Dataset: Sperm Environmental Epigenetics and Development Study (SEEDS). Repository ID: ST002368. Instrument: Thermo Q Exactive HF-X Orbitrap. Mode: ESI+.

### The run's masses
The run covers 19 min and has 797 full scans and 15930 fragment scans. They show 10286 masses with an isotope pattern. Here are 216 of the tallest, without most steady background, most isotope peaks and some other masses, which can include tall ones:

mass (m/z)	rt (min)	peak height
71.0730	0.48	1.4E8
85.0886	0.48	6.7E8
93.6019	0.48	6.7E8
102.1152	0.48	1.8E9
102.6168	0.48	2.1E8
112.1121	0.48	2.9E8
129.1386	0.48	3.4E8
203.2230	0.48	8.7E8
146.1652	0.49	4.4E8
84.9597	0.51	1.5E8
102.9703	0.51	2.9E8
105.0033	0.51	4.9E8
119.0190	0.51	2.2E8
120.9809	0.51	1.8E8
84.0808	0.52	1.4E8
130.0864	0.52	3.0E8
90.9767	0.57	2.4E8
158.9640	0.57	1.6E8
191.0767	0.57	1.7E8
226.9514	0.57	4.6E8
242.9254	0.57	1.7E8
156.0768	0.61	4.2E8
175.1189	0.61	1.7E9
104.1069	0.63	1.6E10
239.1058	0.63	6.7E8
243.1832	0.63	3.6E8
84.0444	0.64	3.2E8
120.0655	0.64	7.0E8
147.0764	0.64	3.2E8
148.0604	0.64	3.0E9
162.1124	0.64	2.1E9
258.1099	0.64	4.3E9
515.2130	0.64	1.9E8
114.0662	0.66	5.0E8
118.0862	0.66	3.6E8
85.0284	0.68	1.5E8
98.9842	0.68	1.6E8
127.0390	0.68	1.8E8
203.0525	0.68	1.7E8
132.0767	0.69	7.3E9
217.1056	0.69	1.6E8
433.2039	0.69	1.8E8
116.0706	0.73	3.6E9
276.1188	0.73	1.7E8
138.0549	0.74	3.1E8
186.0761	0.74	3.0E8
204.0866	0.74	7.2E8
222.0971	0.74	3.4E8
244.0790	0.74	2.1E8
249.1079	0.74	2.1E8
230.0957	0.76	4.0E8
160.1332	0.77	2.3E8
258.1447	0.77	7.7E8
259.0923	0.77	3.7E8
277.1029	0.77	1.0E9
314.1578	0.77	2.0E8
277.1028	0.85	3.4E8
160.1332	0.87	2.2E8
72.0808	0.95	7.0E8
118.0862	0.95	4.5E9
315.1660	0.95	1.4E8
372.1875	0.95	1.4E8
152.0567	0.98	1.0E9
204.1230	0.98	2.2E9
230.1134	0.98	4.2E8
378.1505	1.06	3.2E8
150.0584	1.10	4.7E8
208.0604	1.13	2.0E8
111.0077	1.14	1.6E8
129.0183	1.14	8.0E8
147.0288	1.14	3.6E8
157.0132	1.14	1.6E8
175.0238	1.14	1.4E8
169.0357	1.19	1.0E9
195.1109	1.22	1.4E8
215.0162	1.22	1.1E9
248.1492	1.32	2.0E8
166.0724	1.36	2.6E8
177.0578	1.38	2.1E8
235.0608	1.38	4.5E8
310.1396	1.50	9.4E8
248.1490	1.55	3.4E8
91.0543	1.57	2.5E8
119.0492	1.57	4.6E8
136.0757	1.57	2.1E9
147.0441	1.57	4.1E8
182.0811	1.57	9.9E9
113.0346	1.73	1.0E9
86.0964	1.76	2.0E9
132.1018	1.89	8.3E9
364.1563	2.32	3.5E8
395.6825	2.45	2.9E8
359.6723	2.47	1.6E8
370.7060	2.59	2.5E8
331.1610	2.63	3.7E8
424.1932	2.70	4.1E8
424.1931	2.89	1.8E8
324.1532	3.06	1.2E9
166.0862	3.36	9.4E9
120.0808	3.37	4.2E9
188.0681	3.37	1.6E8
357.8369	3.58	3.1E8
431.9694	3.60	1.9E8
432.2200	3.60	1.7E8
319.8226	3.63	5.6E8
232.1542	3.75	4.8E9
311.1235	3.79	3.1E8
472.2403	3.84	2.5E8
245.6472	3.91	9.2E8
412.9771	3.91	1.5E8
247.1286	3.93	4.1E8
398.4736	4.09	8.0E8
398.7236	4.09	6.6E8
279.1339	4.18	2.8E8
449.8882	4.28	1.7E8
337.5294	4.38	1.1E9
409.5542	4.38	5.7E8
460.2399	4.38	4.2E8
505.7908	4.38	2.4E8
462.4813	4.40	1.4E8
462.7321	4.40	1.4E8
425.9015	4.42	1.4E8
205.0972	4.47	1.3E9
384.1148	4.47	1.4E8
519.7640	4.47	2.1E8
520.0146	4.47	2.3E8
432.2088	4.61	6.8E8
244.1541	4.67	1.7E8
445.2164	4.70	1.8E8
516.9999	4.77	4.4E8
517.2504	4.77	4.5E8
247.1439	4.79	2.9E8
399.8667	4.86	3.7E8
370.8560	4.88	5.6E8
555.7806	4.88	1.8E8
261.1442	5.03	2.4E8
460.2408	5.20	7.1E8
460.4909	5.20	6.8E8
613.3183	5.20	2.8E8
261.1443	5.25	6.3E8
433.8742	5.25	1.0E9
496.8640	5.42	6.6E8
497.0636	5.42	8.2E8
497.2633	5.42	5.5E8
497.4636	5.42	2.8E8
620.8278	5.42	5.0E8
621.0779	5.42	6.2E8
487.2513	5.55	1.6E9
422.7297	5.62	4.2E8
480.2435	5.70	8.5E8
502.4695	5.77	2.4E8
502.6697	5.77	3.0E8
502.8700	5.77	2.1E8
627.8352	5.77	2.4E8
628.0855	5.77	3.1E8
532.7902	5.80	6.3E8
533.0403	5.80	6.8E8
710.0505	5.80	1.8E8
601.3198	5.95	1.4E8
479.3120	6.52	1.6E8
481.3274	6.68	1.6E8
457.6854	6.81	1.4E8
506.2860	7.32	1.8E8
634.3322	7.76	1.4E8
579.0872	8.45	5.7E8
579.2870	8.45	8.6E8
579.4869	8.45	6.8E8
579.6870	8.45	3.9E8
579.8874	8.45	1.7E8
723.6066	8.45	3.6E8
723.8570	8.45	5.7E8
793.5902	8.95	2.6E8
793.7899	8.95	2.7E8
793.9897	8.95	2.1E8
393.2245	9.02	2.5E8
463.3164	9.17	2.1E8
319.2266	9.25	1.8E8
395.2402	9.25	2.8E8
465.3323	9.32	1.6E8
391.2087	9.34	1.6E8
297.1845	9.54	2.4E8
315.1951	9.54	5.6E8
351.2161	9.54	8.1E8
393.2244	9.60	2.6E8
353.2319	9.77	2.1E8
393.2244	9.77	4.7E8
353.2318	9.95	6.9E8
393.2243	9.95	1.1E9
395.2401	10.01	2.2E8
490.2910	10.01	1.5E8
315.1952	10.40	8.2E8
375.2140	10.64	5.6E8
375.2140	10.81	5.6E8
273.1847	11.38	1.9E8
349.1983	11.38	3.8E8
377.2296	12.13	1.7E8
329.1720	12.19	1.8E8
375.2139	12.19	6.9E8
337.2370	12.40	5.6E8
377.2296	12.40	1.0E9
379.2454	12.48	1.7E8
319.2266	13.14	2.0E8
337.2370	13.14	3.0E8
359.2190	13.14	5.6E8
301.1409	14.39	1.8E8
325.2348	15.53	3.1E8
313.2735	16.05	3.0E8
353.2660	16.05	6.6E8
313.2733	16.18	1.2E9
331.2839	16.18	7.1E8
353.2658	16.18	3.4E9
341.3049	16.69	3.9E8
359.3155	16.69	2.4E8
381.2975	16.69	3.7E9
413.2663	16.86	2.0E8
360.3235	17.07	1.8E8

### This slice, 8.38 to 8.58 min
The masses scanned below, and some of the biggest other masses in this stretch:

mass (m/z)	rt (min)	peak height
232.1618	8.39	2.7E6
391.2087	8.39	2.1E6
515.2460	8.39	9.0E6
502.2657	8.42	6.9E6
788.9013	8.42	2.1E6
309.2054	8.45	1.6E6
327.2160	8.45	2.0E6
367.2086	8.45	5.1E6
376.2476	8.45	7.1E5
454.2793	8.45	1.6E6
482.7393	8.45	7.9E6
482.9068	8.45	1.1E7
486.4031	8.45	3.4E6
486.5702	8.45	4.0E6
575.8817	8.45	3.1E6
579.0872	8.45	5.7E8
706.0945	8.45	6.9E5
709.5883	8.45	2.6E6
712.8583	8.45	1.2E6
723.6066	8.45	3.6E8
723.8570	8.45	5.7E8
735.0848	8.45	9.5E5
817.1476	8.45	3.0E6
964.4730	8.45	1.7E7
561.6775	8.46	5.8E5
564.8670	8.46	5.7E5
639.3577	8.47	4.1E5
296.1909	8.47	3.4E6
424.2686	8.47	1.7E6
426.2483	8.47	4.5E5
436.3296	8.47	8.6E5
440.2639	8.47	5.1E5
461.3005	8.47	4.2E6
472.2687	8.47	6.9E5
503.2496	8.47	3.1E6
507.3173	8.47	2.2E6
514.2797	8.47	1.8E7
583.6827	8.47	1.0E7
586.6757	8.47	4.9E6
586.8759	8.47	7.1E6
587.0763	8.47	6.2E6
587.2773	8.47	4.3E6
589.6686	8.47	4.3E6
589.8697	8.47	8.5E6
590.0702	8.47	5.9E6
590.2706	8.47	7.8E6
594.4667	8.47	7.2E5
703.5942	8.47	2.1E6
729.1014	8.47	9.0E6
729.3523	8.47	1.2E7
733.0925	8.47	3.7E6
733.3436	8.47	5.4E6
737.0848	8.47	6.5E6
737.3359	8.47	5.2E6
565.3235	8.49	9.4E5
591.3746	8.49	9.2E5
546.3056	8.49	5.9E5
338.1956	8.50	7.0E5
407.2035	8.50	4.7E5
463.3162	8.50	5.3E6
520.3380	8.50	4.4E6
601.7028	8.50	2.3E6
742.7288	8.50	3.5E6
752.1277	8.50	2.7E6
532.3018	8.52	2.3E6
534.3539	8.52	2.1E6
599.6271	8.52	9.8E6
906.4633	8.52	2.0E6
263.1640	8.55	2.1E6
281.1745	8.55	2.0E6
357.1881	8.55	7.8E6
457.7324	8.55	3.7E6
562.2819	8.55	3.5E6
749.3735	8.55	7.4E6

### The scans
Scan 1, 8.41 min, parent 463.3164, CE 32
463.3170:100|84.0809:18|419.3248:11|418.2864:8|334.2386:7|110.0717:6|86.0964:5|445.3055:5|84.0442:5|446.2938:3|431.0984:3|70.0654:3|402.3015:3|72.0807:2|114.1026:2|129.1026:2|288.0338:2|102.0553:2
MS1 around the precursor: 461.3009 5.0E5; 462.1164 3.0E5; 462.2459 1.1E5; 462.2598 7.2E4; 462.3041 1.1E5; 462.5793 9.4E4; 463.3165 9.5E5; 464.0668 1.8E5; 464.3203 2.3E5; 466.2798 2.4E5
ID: Tentative composition C26H43N2O5+. This scan alone may not settle the call.
Peak formulas, by exact mass: 70.0654 = C4H8N+ | 72.0807 = C4H10N+ | 84.0442 = C4H6NO+ | 84.0809 = C5H10N+ | 86.0964 = C5H12N+ | 102.0553 = C4H8NO2+ | 129.1026 = C6H13N2O+ | 334.2386 = C20H32NO3+ | 402.3015 = C25H40NO3+ (CH3NO2 lost) | 445.3055 = C26H41N2O4+ (H2O lost) | 463.3170 = precursor

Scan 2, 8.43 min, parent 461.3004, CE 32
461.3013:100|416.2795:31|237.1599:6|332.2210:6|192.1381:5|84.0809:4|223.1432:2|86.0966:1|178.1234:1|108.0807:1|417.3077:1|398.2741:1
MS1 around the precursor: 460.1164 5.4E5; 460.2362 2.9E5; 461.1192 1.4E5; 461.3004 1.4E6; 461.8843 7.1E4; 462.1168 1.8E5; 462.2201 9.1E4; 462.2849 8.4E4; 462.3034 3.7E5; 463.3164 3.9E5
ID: Tentative composition C26H41N2O5+. This scan alone may not settle the call.
Peak formulas, by exact mass: 84.0809 = C5H10N+ | 86.0966 = C5H12N+ | 108.0807 = C7H10N+ | 178.1234 = C11H16NO+ | 192.1381 = C12H18NO+ | 237.1599 = C13H21N2O2+ | 332.2210 = C20H30NO3+ | 416.2795 = C25H38NO4+ (CH3NO lost) | 461.3013 = precursor

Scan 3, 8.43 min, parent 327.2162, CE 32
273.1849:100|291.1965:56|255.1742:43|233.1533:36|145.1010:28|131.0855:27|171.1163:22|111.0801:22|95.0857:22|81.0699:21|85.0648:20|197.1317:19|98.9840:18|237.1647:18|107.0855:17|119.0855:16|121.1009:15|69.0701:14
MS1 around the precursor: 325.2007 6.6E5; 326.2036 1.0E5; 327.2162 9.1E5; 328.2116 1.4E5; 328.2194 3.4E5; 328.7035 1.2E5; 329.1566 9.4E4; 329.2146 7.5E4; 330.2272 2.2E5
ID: Composition C18H31O5+; not identified further.
Peak formulas, by exact mass: 69.0701 = C5H9+ | 81.0699 = C6H9+ | 85.0648 = C5H9O+ | 95.0857 = C7H11+ | 107.0855 = C8H11+ | 111.0801 = C7H11O+ | 119.0855 = C9H11+ | 121.1009 = C9H13+ | 131.0855 = C10H11+ | 145.1010 = C11H13+ | 171.1163 = C13H15+ | 197.1317 = C15H17+ | 233.1533 = C15H21O2+ | 237.1647 = C18H21+ | 255.1742 = C18H23O+ | 273.1849 = C18H25O2+ (3 H2O lost) | 291.1965 = C18H27O3+ (2 H2O lost)

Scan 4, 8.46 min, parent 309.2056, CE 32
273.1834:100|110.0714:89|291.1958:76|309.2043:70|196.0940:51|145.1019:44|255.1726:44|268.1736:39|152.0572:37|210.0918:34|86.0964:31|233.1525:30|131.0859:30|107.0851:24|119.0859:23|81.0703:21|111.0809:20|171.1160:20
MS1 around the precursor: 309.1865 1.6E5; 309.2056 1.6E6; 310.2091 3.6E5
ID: Mass differences fit H2O to 291.1958. Small ions: 131.0859 C10H11+, 119.0859 C9H11+, 111.0809 C7H11O+, 110.0714 C5H8N3+, 107.0851 C8H11+, 86.0964 C5H12N+, 81.0703 C6H9+. Commonly read as 110.0714 (histidine immonium), 86.0964 (leucine or isoleucine immonium), though other structures fit.

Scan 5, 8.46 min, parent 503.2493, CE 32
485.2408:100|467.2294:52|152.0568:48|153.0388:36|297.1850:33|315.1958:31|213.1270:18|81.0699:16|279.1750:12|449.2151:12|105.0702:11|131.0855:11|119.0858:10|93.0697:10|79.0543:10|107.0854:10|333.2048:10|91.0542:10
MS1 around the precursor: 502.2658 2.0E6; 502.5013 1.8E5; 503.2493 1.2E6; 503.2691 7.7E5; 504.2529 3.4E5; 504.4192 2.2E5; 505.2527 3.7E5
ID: Mass differences fit 2 H2O to 467.2294. Small ions: 131.0855 C10H11+, 119.0858 C9H11+, 107.0854 C8H11+, 105.0702 C8H9+, 93.0697 C7H9+, 91.0542 C7H7+, 81.0699 C6H9+, 79.0543 C6H7+.

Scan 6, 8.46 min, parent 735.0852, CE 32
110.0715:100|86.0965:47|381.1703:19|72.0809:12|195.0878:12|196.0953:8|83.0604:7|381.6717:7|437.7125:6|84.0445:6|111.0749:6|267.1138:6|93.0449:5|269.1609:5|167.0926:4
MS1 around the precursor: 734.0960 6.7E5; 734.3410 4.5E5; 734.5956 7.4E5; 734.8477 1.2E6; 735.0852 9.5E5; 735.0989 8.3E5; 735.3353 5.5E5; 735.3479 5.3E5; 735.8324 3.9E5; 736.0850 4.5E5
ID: Small ions: 110.0715 C5H8N3+, 86.0965 C5H12N+, 84.0445 C4H6NO+, 83.0604 C4H7N2+, 72.0809 C4H10N+. Commonly read as 110.0715 (histidine immonium), 86.0965 (leucine or isoleucine immonium), though other structures fit. The spectrum may be mixed.

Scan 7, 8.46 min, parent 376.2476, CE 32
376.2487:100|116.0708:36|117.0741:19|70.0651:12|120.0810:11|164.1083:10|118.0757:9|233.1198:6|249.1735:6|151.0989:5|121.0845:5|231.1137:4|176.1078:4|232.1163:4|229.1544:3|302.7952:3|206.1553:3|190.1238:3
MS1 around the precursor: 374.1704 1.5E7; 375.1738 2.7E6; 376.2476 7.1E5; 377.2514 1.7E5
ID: Composition C22H34NO4+; not identified further. This scan alone may not settle the call.
Peak formulas, by exact mass: 70.0651 = C4H8N+ | 116.0708 = C5H10NO2+ | 120.0810 = C8H10N+ | 151.0989 = C9H13NO+• | 176.1078 = C11H14NO+ | 249.1735 = C15H23NO2+• | 376.2487 = precursor

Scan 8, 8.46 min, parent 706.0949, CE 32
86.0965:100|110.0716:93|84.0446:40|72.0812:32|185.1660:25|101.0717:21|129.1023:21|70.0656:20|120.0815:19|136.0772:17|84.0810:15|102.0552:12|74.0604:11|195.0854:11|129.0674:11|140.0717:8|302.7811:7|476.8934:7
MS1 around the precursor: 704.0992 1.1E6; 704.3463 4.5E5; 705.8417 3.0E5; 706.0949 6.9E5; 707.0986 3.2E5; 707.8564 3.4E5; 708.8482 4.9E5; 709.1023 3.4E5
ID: Small ions: 129.1023 C6H13N2O+, 110.0716 C5H8N3+, 102.0552 C4H8NO2+, 86.0965 C5H12N+, 84.0810 C5H10N+, 84.0446 C4H6NO+, 74.0604 C3H8NO+, 72.0812 C4H10N+, 70.0656 C4H8N+. Commonly read as 110.0716 (histidine immonium), 86.0965 (leucine or isoleucine immonium), 84.0810 (lysine or pipecolate immonium), though other structures fit.

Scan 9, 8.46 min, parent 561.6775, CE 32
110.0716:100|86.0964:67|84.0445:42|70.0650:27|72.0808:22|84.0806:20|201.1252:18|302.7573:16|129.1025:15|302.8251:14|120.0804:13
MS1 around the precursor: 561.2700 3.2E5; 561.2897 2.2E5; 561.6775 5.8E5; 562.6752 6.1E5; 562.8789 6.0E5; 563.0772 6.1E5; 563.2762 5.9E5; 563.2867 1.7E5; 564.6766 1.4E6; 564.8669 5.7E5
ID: Small ions: 129.1025 C6H13N2O+, 120.0804 C8H10N+, 110.0716 C5H8N3+, 86.0964 C5H12N+, 84.0806 C5H10N+, 84.0445 C4H6NO+, 72.0808 C4H10N+, 70.0650 C4H8N+. Commonly read as 110.0716 (histidine immonium), 86.0964 (leucine or isoleucine immonium), 84.0806 (lysine or pipecolate immonium), though other structures fit.

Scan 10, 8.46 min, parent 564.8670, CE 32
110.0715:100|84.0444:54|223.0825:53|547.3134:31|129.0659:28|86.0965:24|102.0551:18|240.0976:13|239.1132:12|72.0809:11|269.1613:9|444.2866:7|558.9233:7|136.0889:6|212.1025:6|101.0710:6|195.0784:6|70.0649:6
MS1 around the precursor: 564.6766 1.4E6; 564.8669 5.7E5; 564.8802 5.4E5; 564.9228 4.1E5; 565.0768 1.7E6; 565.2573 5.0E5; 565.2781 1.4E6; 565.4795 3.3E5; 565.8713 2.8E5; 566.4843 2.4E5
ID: Small ions: 129.0659 C5H9N2O2+, 110.0715 C5H8N3+, 102.0551 C4H8NO2+, 101.0710 C4H9N2O+, 86.0965 C5H12N+, 84.0444 C4H6NO+, 72.0809 C4H10N+, 70.0649 C4H8N+. Commonly read as 110.0715 (histidine immonium), 86.0965 (leucine or isoleucine immonium), 84.0444 (glutamate or glutamine fragment), though other structures fit. The spectrum may be mixed.

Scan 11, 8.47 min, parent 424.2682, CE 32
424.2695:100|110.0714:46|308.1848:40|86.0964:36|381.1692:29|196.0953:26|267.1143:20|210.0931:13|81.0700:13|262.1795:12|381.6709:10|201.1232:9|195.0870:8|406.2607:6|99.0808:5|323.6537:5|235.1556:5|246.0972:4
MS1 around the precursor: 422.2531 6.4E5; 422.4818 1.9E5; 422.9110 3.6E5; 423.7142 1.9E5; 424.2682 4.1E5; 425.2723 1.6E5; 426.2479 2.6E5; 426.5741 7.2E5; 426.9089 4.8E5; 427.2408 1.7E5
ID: Tentative composition C23H38NO6+. This scan alone may not settle the call.

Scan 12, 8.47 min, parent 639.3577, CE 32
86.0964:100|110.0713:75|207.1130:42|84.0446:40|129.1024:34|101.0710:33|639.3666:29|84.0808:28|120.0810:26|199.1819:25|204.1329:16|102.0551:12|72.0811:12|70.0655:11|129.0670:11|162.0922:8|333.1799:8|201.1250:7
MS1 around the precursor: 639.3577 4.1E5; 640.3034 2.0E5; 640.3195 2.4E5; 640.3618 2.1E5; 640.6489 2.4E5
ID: Small ions: 129.1024 C6H13N2O+, 120.0810 C8H10N+, 110.0713 C5H8N3+, 102.0551 C4H8NO2+, 101.0710 C4H9N2O+, 86.0964 C5H12N+, 84.0808 C5H10N+, 84.0446 C4H6NO+, 72.0811 C4H10N+, 70.0655 C4H8N+. Commonly read as 120.0810 (phenylalanine immonium), 110.0713 (histidine immonium), 86.0964 (leucine or isoleucine immonium), though other structures fit.

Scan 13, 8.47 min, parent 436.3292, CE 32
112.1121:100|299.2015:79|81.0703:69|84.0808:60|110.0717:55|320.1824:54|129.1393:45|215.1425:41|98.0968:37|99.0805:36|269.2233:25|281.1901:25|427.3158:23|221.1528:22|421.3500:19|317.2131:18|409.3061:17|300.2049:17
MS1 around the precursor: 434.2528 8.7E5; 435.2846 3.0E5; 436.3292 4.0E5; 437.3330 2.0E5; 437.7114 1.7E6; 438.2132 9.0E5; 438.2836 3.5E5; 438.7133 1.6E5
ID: Small ions: 129.1393 C7H17N2+, 112.1121 C7H14N+, 110.0717 C5H8N3+, 99.0805 C6H11O+, 98.0968 C6H12N+, 84.0808 C5H10N+, 81.0703 C6H9+. Commonly read as 110.0717 (histidine immonium), 84.0808 (lysine or pipecolate immonium), though other structures fit.

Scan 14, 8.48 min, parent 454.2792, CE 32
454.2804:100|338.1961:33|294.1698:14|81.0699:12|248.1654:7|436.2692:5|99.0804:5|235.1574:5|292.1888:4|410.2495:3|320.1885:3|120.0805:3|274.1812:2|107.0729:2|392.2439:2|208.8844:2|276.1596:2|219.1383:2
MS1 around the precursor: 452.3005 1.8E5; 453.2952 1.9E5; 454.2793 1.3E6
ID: Tentative composition C24H40NO7+.
Peak formulas, by exact mass: 81.0699 = C6H9+ | 99.0804 = C6H11O+ | 120.0805 = C8H10N+ | 219.1383 = C14H19O2+ | 235.1574 = C14H21NO2+• | 248.1654 = C15H22NO2+ | 274.1812 = C17H24NO2+ | 276.1596 = C16H22NO3+ | 294.1698 = C16H24NO4+ | 338.1961 = C18H28NO5+ | 392.2439 = C22H34NO5+ (C2H6O2 lost) | 436.2692 = C24H38NO6+ (H2O lost) | 454.2804 = precursor

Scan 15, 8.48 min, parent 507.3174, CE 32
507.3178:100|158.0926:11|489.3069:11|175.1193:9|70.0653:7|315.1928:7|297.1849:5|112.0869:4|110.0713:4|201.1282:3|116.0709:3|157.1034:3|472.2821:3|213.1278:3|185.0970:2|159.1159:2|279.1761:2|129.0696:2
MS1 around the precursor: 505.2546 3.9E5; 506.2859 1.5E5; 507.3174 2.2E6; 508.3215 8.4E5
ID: Likely formula C26H42N4O6 ([M+H]+, ion C26H43N4O6+).
Peak formulas, by exact mass: 70.0653 = C4H8N+ | 110.0713 = C5H8N3+ | 112.0869 = C5H10N3+ | 116.0709 = C5H10NO2+ | 129.0696 = C10H9+ | 158.0926 = C6H12N3O2+ | 175.1193 = C6H15N4O2+ | 185.0970 = C13H13O+ | 201.1282 = C14H17O+ | 213.1278 = C15H17O+ | 297.1849 = C20H25O2+ | 315.1928 = C15H27N2O5+ | 472.2821 = C26H38N3O5+ (H2O + NH3 lost) | 489.3069 = C26H41N4O5+ (H2O lost) | 507.3178 = precursor

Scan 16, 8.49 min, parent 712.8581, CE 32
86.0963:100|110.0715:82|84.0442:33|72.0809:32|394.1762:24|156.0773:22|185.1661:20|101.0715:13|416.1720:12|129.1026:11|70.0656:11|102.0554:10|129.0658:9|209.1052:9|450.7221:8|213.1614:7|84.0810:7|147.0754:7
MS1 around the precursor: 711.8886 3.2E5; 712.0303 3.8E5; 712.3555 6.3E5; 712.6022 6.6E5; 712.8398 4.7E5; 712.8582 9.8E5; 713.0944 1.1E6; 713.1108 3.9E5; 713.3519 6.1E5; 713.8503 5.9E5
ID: Small ions: 129.1026 C6H13N2O+, 129.0658 C5H9N2O2+, 110.0715 C5H8N3+, 102.0554 C4H8NO2+, 101.0715 C4H9N2O+, 86.0963 C5H12N+, 84.0810 C5H10N+, 84.0442 C4H6NO+, 72.0809 C4H10N+, 70.0656 C4H8N+. Commonly read as 110.0715 (histidine immonium), 86.0963 (leucine or isoleucine immonium), 84.0442 (glutamate or glutamine fragment), though other structures fit. The spectrum may be mixed.

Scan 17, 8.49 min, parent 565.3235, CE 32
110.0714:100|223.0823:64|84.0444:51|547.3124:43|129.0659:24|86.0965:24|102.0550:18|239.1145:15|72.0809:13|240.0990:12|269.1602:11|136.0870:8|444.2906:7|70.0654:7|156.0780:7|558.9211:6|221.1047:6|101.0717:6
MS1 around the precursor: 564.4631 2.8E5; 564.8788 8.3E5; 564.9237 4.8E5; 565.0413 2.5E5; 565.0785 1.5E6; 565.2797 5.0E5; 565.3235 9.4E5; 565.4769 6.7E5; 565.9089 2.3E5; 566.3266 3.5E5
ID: Likely formula C28H44N4O8 ([M+H]+, ion C28H45N4O8+). The spectrum may be mixed.
Peak formulas, by exact mass: 70.0654 = C4H8N+ | 72.0809 = C4H10N+ | 84.0444 = C4H6NO+ | 86.0965 = C5H12N+ | 101.0717 = C4H9N2O+ | 102.0550 = C4H8NO2+ | 110.0714 = C5H8N3+ | 129.0659 = C5H9N2O2+ | 136.0870 = C7H10N3+ | 239.1145 = C10H15N4O3+ | 547.3124 = C28H43N4O7+ (H2O lost)

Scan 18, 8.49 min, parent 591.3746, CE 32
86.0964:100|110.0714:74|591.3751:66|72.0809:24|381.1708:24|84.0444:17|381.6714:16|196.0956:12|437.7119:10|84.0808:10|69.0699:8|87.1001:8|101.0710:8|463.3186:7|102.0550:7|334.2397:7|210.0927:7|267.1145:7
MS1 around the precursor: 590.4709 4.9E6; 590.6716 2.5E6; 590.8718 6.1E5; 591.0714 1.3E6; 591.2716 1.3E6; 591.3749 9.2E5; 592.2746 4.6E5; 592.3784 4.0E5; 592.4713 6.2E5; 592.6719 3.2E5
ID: Small ions: 110.0714 C5H8N3+, 102.0550 C4H8NO2+, 101.0710 C4H9N2O+, 86.0964 C5H12N+, 84.0808 C5H10N+, 84.0444 C4H6NO+, 72.0809 C4H10N+, 69.0699 C5H9+. Commonly read as 110.0714 (histidine immonium), 86.0964 (leucine or isoleucine immonium), 84.0444 (glutamate or glutamine fragment), though other structures fit. Tentative formulas, best first: C31H51N4O7+, score 0.31. The spectrum may be mixed.

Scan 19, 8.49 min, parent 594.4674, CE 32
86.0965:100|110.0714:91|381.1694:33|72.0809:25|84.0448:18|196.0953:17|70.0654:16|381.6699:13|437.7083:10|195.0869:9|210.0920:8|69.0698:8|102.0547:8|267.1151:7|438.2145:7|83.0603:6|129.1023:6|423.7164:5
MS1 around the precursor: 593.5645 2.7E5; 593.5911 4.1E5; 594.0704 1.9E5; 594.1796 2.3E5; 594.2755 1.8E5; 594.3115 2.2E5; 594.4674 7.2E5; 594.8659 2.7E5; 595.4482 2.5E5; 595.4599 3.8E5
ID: Small ions: 129.1023 C6H13N2O+, 110.0714 C5H8N3+, 102.0547 C4H8NO2+, 86.0965 C5H12N+, 84.0448 C4H6NO+, 83.0603 C4H7N2+, 72.0809 C4H10N+, 70.0654 C4H8N+, 69.0698 C5H9+. Commonly read as 110.0714 (histidine immonium), 86.0965 (leucine or isoleucine immonium), 84.0448 (glutamate or glutamine fragment), though other structures fit. The spectrum may be mixed.

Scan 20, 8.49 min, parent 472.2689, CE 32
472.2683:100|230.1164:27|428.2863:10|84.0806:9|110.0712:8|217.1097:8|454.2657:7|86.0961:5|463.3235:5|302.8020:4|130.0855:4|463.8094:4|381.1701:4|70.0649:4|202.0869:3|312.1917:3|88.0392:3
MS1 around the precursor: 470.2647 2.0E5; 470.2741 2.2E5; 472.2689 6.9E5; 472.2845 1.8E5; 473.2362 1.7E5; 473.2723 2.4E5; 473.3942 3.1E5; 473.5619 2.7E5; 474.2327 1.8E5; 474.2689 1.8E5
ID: Small ions: 110.0712 C5H8N3+, 88.0392 C3H6NO2+, 86.0961 C5H12N+, 84.0806 C5H10N+, 70.0649 C4H8N+. Commonly read as 110.0712 (histidine immonium), 86.0961 (leucine or isoleucine immonium), 84.0806 (lysine or pipecolate immonium), though other structures fit.

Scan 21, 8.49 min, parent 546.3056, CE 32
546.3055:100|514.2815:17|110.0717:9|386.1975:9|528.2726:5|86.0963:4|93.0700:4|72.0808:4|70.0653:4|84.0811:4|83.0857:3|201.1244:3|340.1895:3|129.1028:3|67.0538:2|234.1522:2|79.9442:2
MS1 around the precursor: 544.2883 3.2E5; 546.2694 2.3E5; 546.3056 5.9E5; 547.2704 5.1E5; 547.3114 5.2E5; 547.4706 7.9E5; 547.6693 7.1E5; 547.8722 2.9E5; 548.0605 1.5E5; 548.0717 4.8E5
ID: Small ions: 129.1028 C6H13N2O+, 110.0717 C5H8N3+, 93.0700 C7H9+, 86.0963 C5H12N+, 84.0811 C5H10N+, 83.0857 C6H11+, 72.0808 C4H10N+, 70.0653 C4H8N+, 67.0538 C5H7+. Commonly read as 110.0717 (histidine immonium), 86.0963 (leucine or isoleucine immonium), 84.0811 (lysine or pipecolate immonium), though other structures fit.

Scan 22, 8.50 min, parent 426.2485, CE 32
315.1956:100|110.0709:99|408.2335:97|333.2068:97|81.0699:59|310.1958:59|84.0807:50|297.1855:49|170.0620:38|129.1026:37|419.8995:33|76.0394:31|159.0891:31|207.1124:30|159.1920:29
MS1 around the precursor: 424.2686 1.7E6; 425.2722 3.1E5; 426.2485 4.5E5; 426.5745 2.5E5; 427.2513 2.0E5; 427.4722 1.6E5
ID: Tentative composition C22H36NO7+.

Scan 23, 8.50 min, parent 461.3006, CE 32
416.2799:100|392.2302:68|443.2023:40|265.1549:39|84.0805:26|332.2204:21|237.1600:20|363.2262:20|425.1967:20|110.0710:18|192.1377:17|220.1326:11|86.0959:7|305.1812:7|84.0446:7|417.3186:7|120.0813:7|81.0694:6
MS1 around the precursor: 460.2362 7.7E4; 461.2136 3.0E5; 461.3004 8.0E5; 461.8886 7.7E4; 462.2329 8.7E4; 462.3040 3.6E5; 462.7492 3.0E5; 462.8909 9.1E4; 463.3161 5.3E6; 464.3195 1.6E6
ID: Tentative composition C26H41N2O5+. This scan alone may not settle the call.
Peak formulas, by exact mass: 81.0694 = C6H9+ | 84.0446 = C4H6NO+ | 84.0805 = C5H10N+ | 86.0959 = C5H12N+ | 120.0813 = C8H10N+ | 192.1377 = C12H18NO+ | 220.1326 = C13H18NO2+ | 237.1600 = C13H21N2O2+ | 265.1549 = C14H21N2O3+ | 392.2302 = C21H32N2O5+• | 416.2799 = C25H38NO4+ (CH3NO lost)

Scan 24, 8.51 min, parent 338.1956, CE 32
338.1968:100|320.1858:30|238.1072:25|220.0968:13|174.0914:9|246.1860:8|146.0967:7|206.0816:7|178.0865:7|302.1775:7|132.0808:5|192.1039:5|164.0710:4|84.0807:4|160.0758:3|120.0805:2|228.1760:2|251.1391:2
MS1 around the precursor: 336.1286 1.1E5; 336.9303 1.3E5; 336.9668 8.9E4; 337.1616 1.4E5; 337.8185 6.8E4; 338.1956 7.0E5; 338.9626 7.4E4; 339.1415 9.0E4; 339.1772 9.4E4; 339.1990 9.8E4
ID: Composition C18H28NO5+; not identified further.
Peak formulas, by exact mass: 84.0807 = C5H10N+ | 120.0805 = C8H10N+ | 132.0808 = C9H10N+ | 146.0967 = C10H12N+ | 160.0758 = C10H10NO+ | 164.0710 = C9H10NO2+ | 174.0914 = C11H12NO+ | 178.0865 = C10H12NO2+ | 206.0816 = C11H12NO3+ | 220.0968 = C12H14NO3+ | 238.1072 = C12H16NO4+ | 246.1860 = C16H24NO+ (C2H4O4 lost) | 320.1858 = C18H26NO4+ (H2O lost) | 338.1968 = precursor

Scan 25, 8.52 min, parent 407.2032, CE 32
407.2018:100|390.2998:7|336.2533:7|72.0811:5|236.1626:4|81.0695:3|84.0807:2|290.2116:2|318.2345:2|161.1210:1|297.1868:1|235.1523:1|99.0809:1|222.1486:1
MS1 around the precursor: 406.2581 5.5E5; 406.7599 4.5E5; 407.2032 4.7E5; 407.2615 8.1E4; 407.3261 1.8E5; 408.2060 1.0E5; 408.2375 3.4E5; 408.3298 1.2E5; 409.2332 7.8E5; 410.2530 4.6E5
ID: Small ions: 99.0809 C6H11O+, 84.0807 C5H10N+, 81.0695 C6H9+, 72.0811 C4H10N+. Commonly read as 84.0807 (lysine or pipecolate immonium), though other structures fit. The spectrum may be mixed.

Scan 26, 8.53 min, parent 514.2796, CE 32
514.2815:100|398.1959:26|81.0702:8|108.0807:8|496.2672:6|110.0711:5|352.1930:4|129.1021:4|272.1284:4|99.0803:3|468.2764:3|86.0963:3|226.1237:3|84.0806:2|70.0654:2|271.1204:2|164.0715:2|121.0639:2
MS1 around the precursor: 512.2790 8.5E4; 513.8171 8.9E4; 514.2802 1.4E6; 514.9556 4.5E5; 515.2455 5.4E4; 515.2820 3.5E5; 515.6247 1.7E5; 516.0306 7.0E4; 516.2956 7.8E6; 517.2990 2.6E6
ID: Tentative composition C29H40NO7+.
Peak formulas, by exact mass: 70.0654 = C4H8N+ | 81.0702 = C6H9+ | 84.0806 = C5H10N+ | 86.0963 = C5H12N+ | 99.0803 = C6H11O+ | 108.0807 = C7H10N+ | 121.0639 = C8H9O+ | 164.0715 = C9H10NO2+ | 226.1237 = C15H16NO+ | 272.1284 = C16H18NO3+ | 398.1959 = C23H28NO5+ | 468.2764 = C28H38NO5+ (CH2O2 lost) | 514.2815 = precursor

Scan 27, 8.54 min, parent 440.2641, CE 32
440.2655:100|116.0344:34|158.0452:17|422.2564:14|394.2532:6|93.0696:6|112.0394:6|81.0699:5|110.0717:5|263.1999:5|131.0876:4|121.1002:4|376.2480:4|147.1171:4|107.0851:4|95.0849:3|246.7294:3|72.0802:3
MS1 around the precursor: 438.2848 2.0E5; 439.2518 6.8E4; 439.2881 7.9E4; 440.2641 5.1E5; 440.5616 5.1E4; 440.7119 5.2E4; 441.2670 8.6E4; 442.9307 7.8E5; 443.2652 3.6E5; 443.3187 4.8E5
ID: Tentative composition C23H38NO7+.
Peak formulas, by exact mass: 72.0802 = C4H10N+ | 81.0699 = C6H9+ | 93.0696 = C7H9+ | 95.0849 = C7H11+ | 107.0851 = C8H11+ | 112.0394 = C5H6NO2+ | 116.0344 = C4H6NO3+ | 147.1171 = C11H15+ | 158.0452 = C6H8NO4+ | 263.1999 = C17H27O2+ | 376.2480 = C22H34NO4+ (CH2O2 + H2O lost) | 440.2655 = precursor

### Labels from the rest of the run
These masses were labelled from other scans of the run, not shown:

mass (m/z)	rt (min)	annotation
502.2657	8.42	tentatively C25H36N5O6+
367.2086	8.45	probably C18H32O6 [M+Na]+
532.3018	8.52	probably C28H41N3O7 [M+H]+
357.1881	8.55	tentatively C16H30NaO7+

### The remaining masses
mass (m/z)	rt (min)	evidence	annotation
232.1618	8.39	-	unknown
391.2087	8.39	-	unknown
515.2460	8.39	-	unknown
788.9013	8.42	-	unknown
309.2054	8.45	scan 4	unknown
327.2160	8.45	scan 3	C18H31O5+
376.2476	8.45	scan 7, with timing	C22H34NO4+, probably an in-source fragment of the molecule that gives 440.2639 (tentatively C23H38NO7+)
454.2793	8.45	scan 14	tentatively C24H40NO7+
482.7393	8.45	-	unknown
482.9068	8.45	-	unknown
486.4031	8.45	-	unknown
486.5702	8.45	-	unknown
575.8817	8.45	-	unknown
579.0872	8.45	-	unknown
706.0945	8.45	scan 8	unknown
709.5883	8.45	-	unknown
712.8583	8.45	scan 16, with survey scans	probably an isotope peak of 712.3568
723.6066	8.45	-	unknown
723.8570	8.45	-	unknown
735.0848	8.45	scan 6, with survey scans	probably an isotope peak of 734.5839
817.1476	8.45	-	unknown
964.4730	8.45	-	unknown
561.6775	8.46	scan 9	unknown
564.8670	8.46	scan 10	unknown
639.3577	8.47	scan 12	unknown
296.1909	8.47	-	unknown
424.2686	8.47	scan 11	tentatively C23H38NO6+
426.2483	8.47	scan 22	tentatively C22H36NO7+
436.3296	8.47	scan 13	unknown
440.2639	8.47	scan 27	tentatively C23H38NO7+
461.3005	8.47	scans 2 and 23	tentatively C26H41N2O5+
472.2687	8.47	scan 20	unknown
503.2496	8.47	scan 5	unknown
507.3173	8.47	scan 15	probably C26H42N4O6 [M+H]+
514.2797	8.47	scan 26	tentatively C29H40NO7+
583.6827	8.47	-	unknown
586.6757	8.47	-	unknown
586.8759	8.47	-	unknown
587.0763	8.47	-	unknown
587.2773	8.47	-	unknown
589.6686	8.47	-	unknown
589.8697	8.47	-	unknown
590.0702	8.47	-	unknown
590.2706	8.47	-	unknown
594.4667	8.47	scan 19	unknown
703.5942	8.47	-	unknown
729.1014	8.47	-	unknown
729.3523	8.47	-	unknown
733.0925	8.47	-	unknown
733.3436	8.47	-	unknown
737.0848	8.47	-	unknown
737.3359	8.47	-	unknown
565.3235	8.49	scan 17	probably C28H44N4O8 [M+H]+ (the spectrum may be mixed)
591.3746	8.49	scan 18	unknown
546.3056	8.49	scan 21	unknown
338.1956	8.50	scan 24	C18H28NO5+
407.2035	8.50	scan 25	unknown
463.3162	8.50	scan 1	tentatively C26H43N2O5+
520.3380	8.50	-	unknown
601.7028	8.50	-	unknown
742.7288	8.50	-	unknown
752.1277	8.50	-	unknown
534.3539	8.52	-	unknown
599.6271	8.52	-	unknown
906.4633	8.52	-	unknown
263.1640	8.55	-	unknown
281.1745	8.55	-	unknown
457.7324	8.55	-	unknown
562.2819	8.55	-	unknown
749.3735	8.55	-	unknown